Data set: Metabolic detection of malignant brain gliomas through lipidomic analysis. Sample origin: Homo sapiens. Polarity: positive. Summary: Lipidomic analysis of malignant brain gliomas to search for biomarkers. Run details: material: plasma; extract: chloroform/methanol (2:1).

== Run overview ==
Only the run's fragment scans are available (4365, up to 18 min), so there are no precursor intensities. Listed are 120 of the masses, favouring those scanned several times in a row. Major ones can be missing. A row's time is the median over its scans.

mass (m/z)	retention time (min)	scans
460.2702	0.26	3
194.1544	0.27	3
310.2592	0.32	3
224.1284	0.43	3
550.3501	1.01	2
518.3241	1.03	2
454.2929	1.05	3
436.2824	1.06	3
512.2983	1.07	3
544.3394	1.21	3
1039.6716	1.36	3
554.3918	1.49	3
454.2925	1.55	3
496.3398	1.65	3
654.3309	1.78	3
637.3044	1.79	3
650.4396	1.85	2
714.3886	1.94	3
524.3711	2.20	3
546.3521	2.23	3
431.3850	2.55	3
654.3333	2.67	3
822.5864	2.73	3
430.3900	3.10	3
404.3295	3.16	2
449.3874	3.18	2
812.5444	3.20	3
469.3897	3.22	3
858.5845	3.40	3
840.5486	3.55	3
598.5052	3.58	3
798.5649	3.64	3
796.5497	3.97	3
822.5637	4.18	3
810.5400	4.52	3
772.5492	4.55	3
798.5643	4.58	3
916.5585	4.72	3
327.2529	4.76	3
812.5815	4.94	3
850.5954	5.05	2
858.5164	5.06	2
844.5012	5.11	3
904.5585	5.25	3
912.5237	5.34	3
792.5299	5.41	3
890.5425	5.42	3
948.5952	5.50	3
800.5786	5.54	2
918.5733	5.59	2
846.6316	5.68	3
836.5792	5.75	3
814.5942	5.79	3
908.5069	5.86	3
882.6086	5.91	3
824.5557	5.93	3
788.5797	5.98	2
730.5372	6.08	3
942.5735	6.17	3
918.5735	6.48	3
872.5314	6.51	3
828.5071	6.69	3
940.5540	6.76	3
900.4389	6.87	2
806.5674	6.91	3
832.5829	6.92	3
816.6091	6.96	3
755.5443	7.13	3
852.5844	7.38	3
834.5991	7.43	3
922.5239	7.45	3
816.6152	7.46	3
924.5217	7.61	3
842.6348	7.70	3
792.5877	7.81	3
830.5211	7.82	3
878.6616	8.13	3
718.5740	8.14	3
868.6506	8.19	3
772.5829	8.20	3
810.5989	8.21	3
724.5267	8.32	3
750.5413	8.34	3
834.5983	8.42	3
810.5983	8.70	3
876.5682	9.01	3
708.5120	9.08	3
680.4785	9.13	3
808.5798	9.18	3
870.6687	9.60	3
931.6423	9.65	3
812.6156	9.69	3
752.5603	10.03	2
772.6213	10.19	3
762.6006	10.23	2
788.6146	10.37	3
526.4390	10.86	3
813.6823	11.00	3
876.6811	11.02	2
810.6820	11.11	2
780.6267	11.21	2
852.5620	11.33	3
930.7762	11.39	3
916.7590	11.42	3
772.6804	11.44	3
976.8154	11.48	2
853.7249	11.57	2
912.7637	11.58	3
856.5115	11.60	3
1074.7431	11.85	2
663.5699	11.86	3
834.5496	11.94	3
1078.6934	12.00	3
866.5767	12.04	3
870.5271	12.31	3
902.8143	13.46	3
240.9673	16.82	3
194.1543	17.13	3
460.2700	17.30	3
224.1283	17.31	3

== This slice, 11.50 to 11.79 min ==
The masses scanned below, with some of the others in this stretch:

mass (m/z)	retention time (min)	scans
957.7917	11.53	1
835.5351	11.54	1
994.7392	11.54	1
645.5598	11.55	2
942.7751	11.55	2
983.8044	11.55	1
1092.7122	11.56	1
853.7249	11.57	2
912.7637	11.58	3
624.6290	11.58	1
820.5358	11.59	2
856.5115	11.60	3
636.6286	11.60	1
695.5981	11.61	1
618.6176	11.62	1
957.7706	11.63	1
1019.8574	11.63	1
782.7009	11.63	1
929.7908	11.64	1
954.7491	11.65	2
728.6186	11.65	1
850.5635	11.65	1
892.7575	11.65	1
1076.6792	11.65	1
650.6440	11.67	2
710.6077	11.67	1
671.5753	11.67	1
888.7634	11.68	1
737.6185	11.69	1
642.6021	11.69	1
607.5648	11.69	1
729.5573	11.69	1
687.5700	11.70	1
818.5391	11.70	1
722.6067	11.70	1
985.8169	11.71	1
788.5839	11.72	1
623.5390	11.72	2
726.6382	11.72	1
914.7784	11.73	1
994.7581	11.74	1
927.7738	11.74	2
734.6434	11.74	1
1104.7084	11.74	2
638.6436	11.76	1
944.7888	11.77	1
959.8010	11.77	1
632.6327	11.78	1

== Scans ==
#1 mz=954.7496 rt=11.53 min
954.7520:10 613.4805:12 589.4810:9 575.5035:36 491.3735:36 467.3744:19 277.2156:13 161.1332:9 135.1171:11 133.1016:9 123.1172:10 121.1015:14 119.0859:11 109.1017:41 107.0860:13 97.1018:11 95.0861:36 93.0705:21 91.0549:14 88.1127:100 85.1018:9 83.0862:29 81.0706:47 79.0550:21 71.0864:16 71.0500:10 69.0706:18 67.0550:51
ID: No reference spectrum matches. Formula: undetermined. By mass alone: 161.1332 C12H17+, 135.1171 C10H15+, 133.1016 C10H13+, 123.1172 C9H15+, 121.1015 C9H13+, 119.0859 C9H11+, 109.1017 C8H13+, 107.0860 C8H11+, 97.1018 C7H13+, 95.0861 C7H11+, 93.0705 C7H9+, 91.0549 C7H7+, 88.1127 C5H14N+, 85.1018 C6H13+, 83.0862 C6H11+, 81.0706 C6H9+, 79.0550 C6H7+, 71.0864 C5H11+, 71.0500 C4H7O+, 69.0706 C5H9+, 67.0550 C5H7+.

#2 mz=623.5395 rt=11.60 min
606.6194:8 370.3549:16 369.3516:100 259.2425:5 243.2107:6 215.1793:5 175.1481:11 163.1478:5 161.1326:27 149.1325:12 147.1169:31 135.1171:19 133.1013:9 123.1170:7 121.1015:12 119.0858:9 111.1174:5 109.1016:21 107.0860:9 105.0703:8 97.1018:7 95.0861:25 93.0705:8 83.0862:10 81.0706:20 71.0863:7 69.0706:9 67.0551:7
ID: Tentatively the lipid CE 15:2;O (C42H70O3, [M+H]+).
Annotated peaks: 369.3516 C27H45+; 259.2425 C19H31+; 243.2107 C18H27+; 215.1793 C16H23+; 175.1481 C13H19+; 163.1478 C12H19+; 161.1326 C12H17+; 149.1325 C11H17+; 147.1169 C11H15+; 135.1171 C10H15+; 133.1013 C10H13+; 123.1170 C9H15+; 121.1015 C9H13+; 119.0858 C9H11+; 111.1174 C8H15+; 109.1016 C8H13+; 107.0860 C8H11+; 105.0703 C8H9+; 97.1018 C7H13+; 95.0861 C7H11+; 93.0705 C7H9+; 83.0862 C6H11+; 81.0706 C6H9+; 71.0863 C5H11+; 69.0706 C5H9+; 67.0551 C5H7+

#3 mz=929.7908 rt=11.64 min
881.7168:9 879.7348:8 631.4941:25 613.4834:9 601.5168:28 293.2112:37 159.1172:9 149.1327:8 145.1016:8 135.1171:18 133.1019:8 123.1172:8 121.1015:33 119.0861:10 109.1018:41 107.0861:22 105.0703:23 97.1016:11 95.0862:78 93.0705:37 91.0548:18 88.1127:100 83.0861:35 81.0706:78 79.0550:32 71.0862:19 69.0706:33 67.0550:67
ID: The ion is C57H105N2O7+. Another ion of the same compound would help confirm this.
Annotated peaks: 631.4941 C39H67O6+; 293.2112 C18H29O3+; 159.1172 C12H15+; 149.1327 C11H17+; 145.1016 C11H13+; 135.1171 C10H15+; 133.1019 C10H13+; 123.1172 C9H15+; 121.1015 C9H13+; 119.0861 C9H11+; 109.1018 C8H13+; 107.0861 C8H11+; 105.0703 C8H9+; 97.1016 C7H13+; 95.0862 C7H11+; 93.0705 C7H9+; 91.0548 C7H7+; 88.1127 C5H14N+; 83.0861 C6H11+; 81.0706 C6H9+; 79.0550 C6H7+; 71.0862 C5H11+; 69.0706 C5H9+; 67.0550 C5H7+

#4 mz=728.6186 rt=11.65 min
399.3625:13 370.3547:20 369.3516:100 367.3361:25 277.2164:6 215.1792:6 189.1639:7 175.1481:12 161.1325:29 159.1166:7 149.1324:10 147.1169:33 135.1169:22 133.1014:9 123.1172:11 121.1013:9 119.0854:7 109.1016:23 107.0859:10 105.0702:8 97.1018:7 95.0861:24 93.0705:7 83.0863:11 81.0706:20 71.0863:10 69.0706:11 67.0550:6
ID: C46H82NO5+; most likely C46H78O5 as [M+NH4]+. No structure assigned. Likely class: Steroids and steroid derivatives.
Annotated peaks: 399.3625 C28H47O+; 369.3516 C27H45+; 367.3361 C27H43+; 277.2164 C18H29O2+; 215.1792 C16H23+; 189.1639 C14H21+; 175.1481 C13H19+; 161.1325 C12H17+; 159.1166 C12H15+; 149.1324 C11H17+; 147.1169 C11H15+; 135.1169 C10H15+; 133.1014 C10H13+; 123.1172 C9H15+; 121.1013 C9H13+; 119.0854 C9H11+; 109.1016 C8H13+; 107.0859 C8H11+; 105.0702 C8H9+; 97.1018 C7H13+; 95.0861 C7H11+; 93.0705 C7H9+; 83.0863 C6H11+; 81.0706 C6H9+; 71.0863 C5H11+; 69.0706 C5H9+; 67.0550 C5H7+

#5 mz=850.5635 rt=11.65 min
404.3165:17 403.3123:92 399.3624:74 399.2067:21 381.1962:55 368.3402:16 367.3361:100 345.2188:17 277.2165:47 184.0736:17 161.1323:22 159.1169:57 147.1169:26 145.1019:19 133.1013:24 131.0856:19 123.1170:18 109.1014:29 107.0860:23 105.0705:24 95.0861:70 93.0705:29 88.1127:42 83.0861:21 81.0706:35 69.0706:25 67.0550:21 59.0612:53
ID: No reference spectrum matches. Formula: undetermined. By mass alone: 159.1169 C12H15+, 147.1169 C11H15+, 145.1019 C11H13+, 133.1013 C10H13+, 131.0856 C10H11+, 123.1170 C9H15+, 109.1014 C8H13+, 107.0860 C8H11+, 105.0705 C8H9+, 95.0861 C7H11+, 93.0705 C7H9+, 88.1127 C5H14N+, 83.0861 C6H11+, 81.0706 C6H9+, 69.0706 C5H9+, 67.0550 C5H7+, 59.0612 C2H7N2+.

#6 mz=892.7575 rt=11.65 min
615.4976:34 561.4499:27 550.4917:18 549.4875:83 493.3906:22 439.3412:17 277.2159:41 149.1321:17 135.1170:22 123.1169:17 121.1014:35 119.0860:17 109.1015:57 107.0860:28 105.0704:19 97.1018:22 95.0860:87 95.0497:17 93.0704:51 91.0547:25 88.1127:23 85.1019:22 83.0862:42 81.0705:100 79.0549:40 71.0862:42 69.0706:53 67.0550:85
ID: Ion formula probably C54H102NO8+. This scan alone may not settle the call.
Annotated peaks: 561.4499 C35H61O5+; 549.4875 C35H65O4+; 493.3906 C30H53O5+; 439.3412 C26H47O5+; 277.2159 C18H29O2+; 149.1321 C11H17+; 135.1170 C10H15+; 123.1169 C9H15+; 121.1014 C9H13+; 119.0860 C9H11+; 109.1015 C8H13+; 107.0860 C8H11+; 105.0704 C8H9+; 97.1018 C7H13+; 95.0860 C7H11+; 95.0497 C6H7O+; 93.0704 C7H9+; 91.0547 C7H7+; 85.1019 C6H13+; 83.0862 C6H11+; 81.0705 C6H9+; 79.0549 C6H7+; 71.0862 C5H11+; 69.0706 C5H9+; 67.0550 C5H7+

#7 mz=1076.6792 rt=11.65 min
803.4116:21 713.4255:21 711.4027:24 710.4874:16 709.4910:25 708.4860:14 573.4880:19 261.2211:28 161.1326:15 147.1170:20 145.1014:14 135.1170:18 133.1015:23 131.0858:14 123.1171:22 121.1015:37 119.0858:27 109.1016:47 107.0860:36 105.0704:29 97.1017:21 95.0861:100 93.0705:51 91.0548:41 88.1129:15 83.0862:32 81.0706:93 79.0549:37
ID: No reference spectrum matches. Formula: undetermined. By mass alone: 161.1326 C12H17+, 147.1170 C11H15+, 145.1014 C11H13+, 135.1170 C10H15+, 133.1015 C10H13+, 131.0858 C10H11+, 123.1171 C9H15+, 121.1015 C9H13+, 119.0858 C9H11+, 109.1016 C8H13+, 107.0860 C8H11+, 105.0704 C8H9+, 97.1017 C7H13+, 95.0861 C7H11+, 93.0705 C7H9+, 91.0548 C7H7+, 88.1129 C5H14N+, 83.0862 C6H11+, 81.0706 C6H9+, 79.0549 C6H7+. Possible markers: 91.0548 (benzyl or tropylium).

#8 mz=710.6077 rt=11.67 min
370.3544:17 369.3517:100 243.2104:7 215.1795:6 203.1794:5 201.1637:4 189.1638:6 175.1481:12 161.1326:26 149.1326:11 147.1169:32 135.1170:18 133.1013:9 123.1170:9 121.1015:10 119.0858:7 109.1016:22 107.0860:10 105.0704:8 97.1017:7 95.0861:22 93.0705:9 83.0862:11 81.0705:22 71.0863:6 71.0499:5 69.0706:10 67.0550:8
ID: Ion formula probably C46H80NO4+.
Annotated peaks: 369.3517 C27H45+; 243.2104 C18H27+; 215.1795 C16H23+; 203.1794 C15H23+; 201.1637 C15H21+; 189.1638 C14H21+; 175.1481 C13H19+; 161.1326 C12H17+; 149.1326 C11H17+; 147.1169 C11H15+; 135.1170 C10H15+; 133.1013 C10H13+; 123.1170 C9H15+; 121.1015 C9H13+; 119.0858 C9H11+; 109.1016 C8H13+; 107.0860 C8H11+; 105.0704 C8H9+; 97.1017 C7H13+; 95.0861 C7H11+; 93.0705 C7H9+; 83.0862 C6H11+; 81.0705 C6H9+; 71.0863 C5H11+; 71.0499 C4H7O+; 69.0706 C5H9+; 67.0550 C5H7+

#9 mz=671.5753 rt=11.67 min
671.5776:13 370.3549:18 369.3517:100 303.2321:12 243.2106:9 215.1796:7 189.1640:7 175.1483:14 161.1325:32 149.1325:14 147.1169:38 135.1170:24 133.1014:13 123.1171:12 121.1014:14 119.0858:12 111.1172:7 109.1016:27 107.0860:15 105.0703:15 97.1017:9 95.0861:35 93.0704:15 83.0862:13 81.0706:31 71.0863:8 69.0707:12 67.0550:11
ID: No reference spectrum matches. Ranked ion formulas (unconfirmed): C47H75O2+ 0.50. Top candidate: [M+H]+ of C47H74O2. Under C47H75O2+: assigned product ions: 369.3517 C27H45+, 303.2321 C20H31O2+, 243.2106 C18H27+, 215.1796 C16H23+, 189.1640 C14H21+, 175.1483 C13H19+, 161.1325 C12H17+, 149.1325 C11H17+, 147.1169 C11H15+, 135.1170 C10H15+, 133.1014 C10H13+, 123.1171 C9H15+, 121.1014 C9H13+, 119.0858 C9H11+, 111.1172 C8H15+, 109.1016 C8H13+, 107.0860 C8H11+, 105.0703 C8H9+, 97.1017 C7H13+, 95.0861 C7H11+, 93.0704 C7H9+, 83.0862 C6H11+, 81.0706 C6H9+, 71.0863 C5H11+, 69.0707 C5H9+, 67.0550 C5H7+.

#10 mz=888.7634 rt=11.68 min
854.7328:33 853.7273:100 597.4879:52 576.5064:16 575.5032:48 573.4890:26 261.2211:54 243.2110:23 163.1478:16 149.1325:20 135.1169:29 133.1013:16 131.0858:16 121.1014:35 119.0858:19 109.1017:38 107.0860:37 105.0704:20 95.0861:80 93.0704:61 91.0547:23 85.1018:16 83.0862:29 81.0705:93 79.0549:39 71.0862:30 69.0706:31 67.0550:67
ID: Ion formula probably C55H102NO7+.
Annotated peaks: 853.7273 C55H97O6+ (H2O + NH3 lost); 575.5032 C37H67O4+; 573.4890 C37H65O4+; 261.2211 C18H29O+; 243.2110 C18H27+; 163.1478 C12H19+; 149.1325 C11H17+; 135.1169 C10H15+; 133.1013 C10H13+; 131.0858 C10H11+; 121.1014 C9H13+; 119.0858 C9H11+; 109.1017 C8H13+; 107.0860 C8H11+; 105.0704 C8H9+; 95.0861 C7H11+; 93.0704 C7H9+; 91.0547 C7H7+; 85.1018 C6H13+; 83.0862 C6H11+; 81.0705 C6H9+; 79.0549 C6H7+; 71.0862 C5H11+; 69.0706 C5H9+; 67.0550 C5H7+

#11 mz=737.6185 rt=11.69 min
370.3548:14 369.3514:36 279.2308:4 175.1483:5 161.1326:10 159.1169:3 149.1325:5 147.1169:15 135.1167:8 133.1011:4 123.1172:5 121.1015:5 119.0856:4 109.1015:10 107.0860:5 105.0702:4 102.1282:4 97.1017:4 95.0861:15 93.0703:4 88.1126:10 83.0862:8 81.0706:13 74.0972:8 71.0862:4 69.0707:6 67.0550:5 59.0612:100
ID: Ion formula probably C47H81N2O4+. Another ion of the same compound would help confirm this.
Annotated peaks: 175.1483 C13H19+; 161.1326 C12H17+; 149.1325 C11H17+; 147.1169 C11H15+; 135.1167 C10H15+; 133.1011 C10H13+; 123.1172 C9H15+; 121.1015 C9H13+; 119.0856 C9H11+; 109.1015 C8H13+; 107.0860 C8H11+; 95.0861 C7H11+; 93.0703 C7H9+; 88.1126 C5H14N+; 83.0862 C6H11+; 81.0706 C6H9+; 74.0972 C4H12N+; 71.0862 C5H11+; 69.0707 C5H9+; 67.0550 C5H7+; 59.0612 C2H7N2+

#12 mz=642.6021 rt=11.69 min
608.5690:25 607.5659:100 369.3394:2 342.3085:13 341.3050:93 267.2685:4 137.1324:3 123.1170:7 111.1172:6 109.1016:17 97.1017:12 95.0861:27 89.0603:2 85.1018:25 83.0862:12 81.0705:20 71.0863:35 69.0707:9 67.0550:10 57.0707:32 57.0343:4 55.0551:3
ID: The fragments point to diacylglycerol: DG 18:0_18:0, C39H76O5, [M+NH4]+. The spectrum gives chain length, not branching or attachment site.
Annotated peaks: 607.5659 C39H75O4+ (H2O + NH3 lost); 341.3050 C21H41O3+; 267.2685 C18H35O+; 123.1170 C9H15+; 111.1172 C8H15+; 109.1016 C8H13+; 97.1017 C7H13+; 95.0861 C7H11+; 85.1018 C6H13+; 83.0862 C6H11+; 81.0705 C6H9+; 71.0863 C5H11+; 69.0707 C5H9+; 67.0550 C5H7+; 57.0707 C4H9+; 57.0343 C3H5O+

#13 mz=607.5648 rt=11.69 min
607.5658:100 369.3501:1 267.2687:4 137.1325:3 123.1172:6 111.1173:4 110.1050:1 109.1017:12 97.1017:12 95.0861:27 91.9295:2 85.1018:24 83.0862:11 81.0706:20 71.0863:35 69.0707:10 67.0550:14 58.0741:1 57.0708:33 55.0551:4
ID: Comes out with scan 12, and together they fit one molecule, C39H76O5, as [M+NH4]+ there and [M+H-H2O]+ here. So this ion is probably C39H75O4+.
Annotated peaks: 607.5658 precursor; 267.2687 C18H35O+; 137.1325 C10H17+; 123.1172 C9H15+; 111.1173 C8H15+; 109.1017 C8H13+; 97.1017 C7H13+; 95.0861 C7H11+; 85.1018 C6H13+; 83.0862 C6H11+; 81.0706 C6H9+; 71.0863 C5H11+; 69.0707 C5H9+; 67.0550 C5H7+; 57.0708 C4H9+; 55.0551 C4H7+

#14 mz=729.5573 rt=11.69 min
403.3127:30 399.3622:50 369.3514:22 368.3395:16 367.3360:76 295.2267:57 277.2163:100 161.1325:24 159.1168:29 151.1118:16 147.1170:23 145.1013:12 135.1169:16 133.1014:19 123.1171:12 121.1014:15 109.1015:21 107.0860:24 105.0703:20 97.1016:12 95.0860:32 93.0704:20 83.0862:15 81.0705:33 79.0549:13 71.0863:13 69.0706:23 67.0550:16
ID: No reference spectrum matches. Ranked ion formulas (unconfirmed): C45H78O5P+ 0.16. By mass alone: 147.1170 C11H15+, 145.1013 C11H13+, 135.1169 C10H15+, 133.1014 C10H13+, 123.1171 C9H15+, 121.1014 C9H13+, 109.1015 C8H13+, 107.0860 C8H11+, 105.0703 C8H9+, 97.1016 C7H13+, 95.0860 C7H11+, 93.0704 C7H9+, 83.0862 C6H11+, 81.0705 C6H9+, 79.0549 C6H7+, 71.0863 C5H11+, 69.0706 C5H9+, 67.0550 C5H7+.

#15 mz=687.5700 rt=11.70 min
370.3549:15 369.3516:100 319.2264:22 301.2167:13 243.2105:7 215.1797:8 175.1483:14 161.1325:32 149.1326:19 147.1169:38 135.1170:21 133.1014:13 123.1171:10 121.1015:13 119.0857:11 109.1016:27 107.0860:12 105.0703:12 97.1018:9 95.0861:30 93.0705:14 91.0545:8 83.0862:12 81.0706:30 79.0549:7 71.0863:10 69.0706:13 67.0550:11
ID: Tentatively the lipid CE 20:5;O (C47H74O3, [M+H]+).
Annotated peaks: 369.3516 C27H45+; 319.2264 C20H31O3+; 301.2167 C20H29O2+; 243.2105 C18H27+; 215.1797 C16H23+; 175.1483 C13H19+; 161.1325 C12H17+; 149.1326 C11H17+; 147.1169 C11H15+; 135.1170 C10H15+; 133.1014 C10H13+; 123.1171 C9H15+; 121.1015 C9H13+; 119.0857 C9H11+; 109.1016 C8H13+; 107.0860 C8H11+; 105.0703 C8H9+; 97.1018 C7H13+; 95.0861 C7H11+; 93.0705 C7H9+; 91.0545 C7H7+; 83.0862 C6H11+; 81.0706 C6H9+; 79.0549 C6H7+; 71.0863 C5H11+; 69.0706 C5H9+; 67.0550 C5H7+

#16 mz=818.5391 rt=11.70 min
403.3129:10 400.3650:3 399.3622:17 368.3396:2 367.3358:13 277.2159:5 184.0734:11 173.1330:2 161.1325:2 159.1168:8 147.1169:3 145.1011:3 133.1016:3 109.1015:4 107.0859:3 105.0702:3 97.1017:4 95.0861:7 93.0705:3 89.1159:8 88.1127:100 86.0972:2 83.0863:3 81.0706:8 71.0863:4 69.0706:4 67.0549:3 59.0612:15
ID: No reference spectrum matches. Formula: undetermined. By mass alone: 95.0861 C7H11+, 88.1127 C5H14N+, 81.0706 C6H9+, 59.0612 C2H7N2+.

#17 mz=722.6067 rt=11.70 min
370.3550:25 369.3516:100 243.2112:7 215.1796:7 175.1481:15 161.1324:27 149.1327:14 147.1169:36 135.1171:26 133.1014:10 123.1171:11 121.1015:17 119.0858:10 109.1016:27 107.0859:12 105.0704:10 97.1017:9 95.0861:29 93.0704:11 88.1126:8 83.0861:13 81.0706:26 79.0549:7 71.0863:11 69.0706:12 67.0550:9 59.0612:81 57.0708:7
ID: Probably CE 20:4;O2, C47H76O4, as [M+NH4]+.
Annotated peaks: 369.3516 C27H45+; 243.2112 C18H27+; 215.1796 C16H23+; 175.1481 C13H19+; 161.1324 C12H17+; 149.1327 C11H17+; 147.1169 C11H15+; 135.1171 C10H15+; 133.1014 C10H13+; 123.1171 C9H15+; 121.1015 C9H13+; 119.0858 C9H11+; 109.1016 C8H13+; 107.0859 C8H11+; 105.0704 C8H9+; 97.1017 C7H13+; 95.0861 C7H11+; 93.0704 C7H9+; 83.0861 C6H11+; 81.0706 C6H9+; 79.0549 C6H7+; 71.0863 C5H11+; 69.0706 C5H9+; 67.0550 C5H7+; 57.0708 C4H9+

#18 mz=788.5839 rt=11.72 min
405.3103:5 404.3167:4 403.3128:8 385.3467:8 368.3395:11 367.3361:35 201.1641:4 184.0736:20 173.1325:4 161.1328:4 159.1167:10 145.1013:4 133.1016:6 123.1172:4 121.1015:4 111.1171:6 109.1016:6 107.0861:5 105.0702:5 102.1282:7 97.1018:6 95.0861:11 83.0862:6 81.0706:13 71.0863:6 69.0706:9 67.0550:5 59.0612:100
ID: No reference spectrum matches. Formula: undetermined. By mass alone: 133.1016 C10H13+, 111.1171 C8H15+, 109.1016 C8H13+, 102.1282 C6H16N+, 97.1018 C7H13+, 95.0861 C7H11+, 83.0862 C6H11+, 81.0706 C6H9+, 71.0863 C5H11+, 69.0706 C5H9+, 59.0612 C2H7N2+.

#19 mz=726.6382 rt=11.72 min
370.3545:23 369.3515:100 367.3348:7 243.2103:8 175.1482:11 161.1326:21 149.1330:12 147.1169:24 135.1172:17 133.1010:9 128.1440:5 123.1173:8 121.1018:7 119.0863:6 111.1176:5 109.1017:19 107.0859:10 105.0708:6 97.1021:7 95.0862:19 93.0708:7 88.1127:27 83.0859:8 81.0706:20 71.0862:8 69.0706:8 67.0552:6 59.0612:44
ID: The ion is C47H84NO4+. Likely class: Steroids and steroid derivatives.
Annotated peaks: 369.3515 C27H45+; 367.3348 C27H43+; 243.2103 C18H27+; 175.1482 C13H19+; 161.1326 C12H17+; 149.1330 C11H17+; 147.1169 C11H15+; 135.1172 C10H15+; 133.1010 C10H13+; 123.1173 C9H15+; 121.1018 C9H13+; 119.0863 C9H11+; 111.1176 C8H15+; 109.1017 C8H13+; 107.0859 C8H11+; 105.0708 C8H9+; 97.1021 C7H13+; 95.0862 C7H11+; 93.0708 C7H9+; 83.0859 C6H11+; 81.0706 C6H9+; 71.0862 C5H11+; 69.0706 C5H9+; 67.0552 C5H7+

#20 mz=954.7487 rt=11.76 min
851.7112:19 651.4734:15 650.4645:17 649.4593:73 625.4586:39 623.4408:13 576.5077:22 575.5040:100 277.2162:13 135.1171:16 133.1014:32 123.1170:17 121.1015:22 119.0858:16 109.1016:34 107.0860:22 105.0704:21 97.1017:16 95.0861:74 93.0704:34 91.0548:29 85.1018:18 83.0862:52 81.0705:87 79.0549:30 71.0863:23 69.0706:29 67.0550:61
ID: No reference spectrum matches. Formula: undetermined. By mass alone: 135.1171 C10H15+, 133.1014 C10H13+, 123.1170 C9H15+, 121.1015 C9H13+, 119.0858 C9H11+, 109.1016 C8H13+, 107.0860 C8H11+, 105.0704 C8H9+, 97.1017 C7H13+, 95.0861 C7H11+, 93.0704 C7H9+, 91.0548 C7H7+, 85.1018 C6H13+, 83.0862 C6H11+, 81.0705 C6H9+, 79.0549 C6H7+, 71.0863 C5H11+, 69.0706 C5H9+, 67.0550 C5H7+. Possible markers: 91.0548 (benzyl or tropylium).

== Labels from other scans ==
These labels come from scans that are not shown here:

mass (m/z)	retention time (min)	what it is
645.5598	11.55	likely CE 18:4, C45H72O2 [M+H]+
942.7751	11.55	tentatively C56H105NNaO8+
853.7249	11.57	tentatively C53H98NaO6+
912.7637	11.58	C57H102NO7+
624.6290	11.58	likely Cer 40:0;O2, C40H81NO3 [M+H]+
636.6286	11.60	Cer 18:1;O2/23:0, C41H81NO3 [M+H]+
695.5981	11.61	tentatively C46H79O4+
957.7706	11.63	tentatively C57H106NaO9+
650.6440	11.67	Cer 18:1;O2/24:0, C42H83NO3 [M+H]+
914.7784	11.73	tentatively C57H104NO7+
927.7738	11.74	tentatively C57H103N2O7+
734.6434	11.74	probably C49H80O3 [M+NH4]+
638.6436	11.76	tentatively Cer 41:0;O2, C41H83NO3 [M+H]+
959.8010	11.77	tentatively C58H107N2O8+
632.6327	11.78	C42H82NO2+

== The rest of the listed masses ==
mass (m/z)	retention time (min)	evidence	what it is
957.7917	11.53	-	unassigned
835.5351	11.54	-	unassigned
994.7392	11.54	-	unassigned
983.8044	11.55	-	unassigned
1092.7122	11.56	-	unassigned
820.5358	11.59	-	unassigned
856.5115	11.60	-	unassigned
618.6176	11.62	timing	probably [M+H-H2O]+ of the molecule that gives 636.6286 (Cer 18:1;O2/23:0)
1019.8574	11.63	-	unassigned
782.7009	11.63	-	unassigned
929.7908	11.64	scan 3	probably C57H105N2O7+
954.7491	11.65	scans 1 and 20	unassigned
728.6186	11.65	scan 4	probably C46H78O5 [M+NH4]+
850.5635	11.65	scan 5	unassigned
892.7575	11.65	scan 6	tentatively C54H102NO8+
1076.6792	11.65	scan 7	unassigned
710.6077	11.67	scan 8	tentatively C46H80NO4+
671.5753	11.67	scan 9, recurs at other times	unassigned (perhaps background, or a peak's tail)
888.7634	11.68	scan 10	tentatively C55H102NO7+
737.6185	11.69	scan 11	tentatively C47H81N2O4+
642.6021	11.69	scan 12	DG 18:0_18:0, C39H76O5 [M+NH4]+
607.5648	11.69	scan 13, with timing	probably [M+H-H2O]+ of the molecule that gives 642.6021 (DG 18:0_18:0)
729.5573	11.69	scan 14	unassigned
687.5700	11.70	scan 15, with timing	tentatively CE 20:5;O, C47H74O3 [M+H]+, though it may just be [M+H-H2O]+ of the molecule that gives 722.6067 (likely CE 20:4;O2)
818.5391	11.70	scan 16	unassigned
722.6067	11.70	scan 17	likely CE 20:4;O2, C47H76O4 [M+NH4]+
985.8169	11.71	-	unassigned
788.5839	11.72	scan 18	unassigned
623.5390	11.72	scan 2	tentatively CE 15:2;O, C42H70O3 [M+H]+
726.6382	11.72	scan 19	C47H84NO4+
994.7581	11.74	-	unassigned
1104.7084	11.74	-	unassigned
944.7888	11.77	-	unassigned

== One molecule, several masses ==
- At 11.60 min, 2 masses probably come from one molecule, Cer 18:1;O2/23:0 (C41H81NO3): 636.6286 [M+H]+ and 618.6176 [M+H-H2O]+.
- At 11.69 min, 2 masses probably come from one molecule, DG 18:0_18:0 (C39H76O5): 642.6021 [M+NH4]+ and 607.5648 [M+H-H2O]+.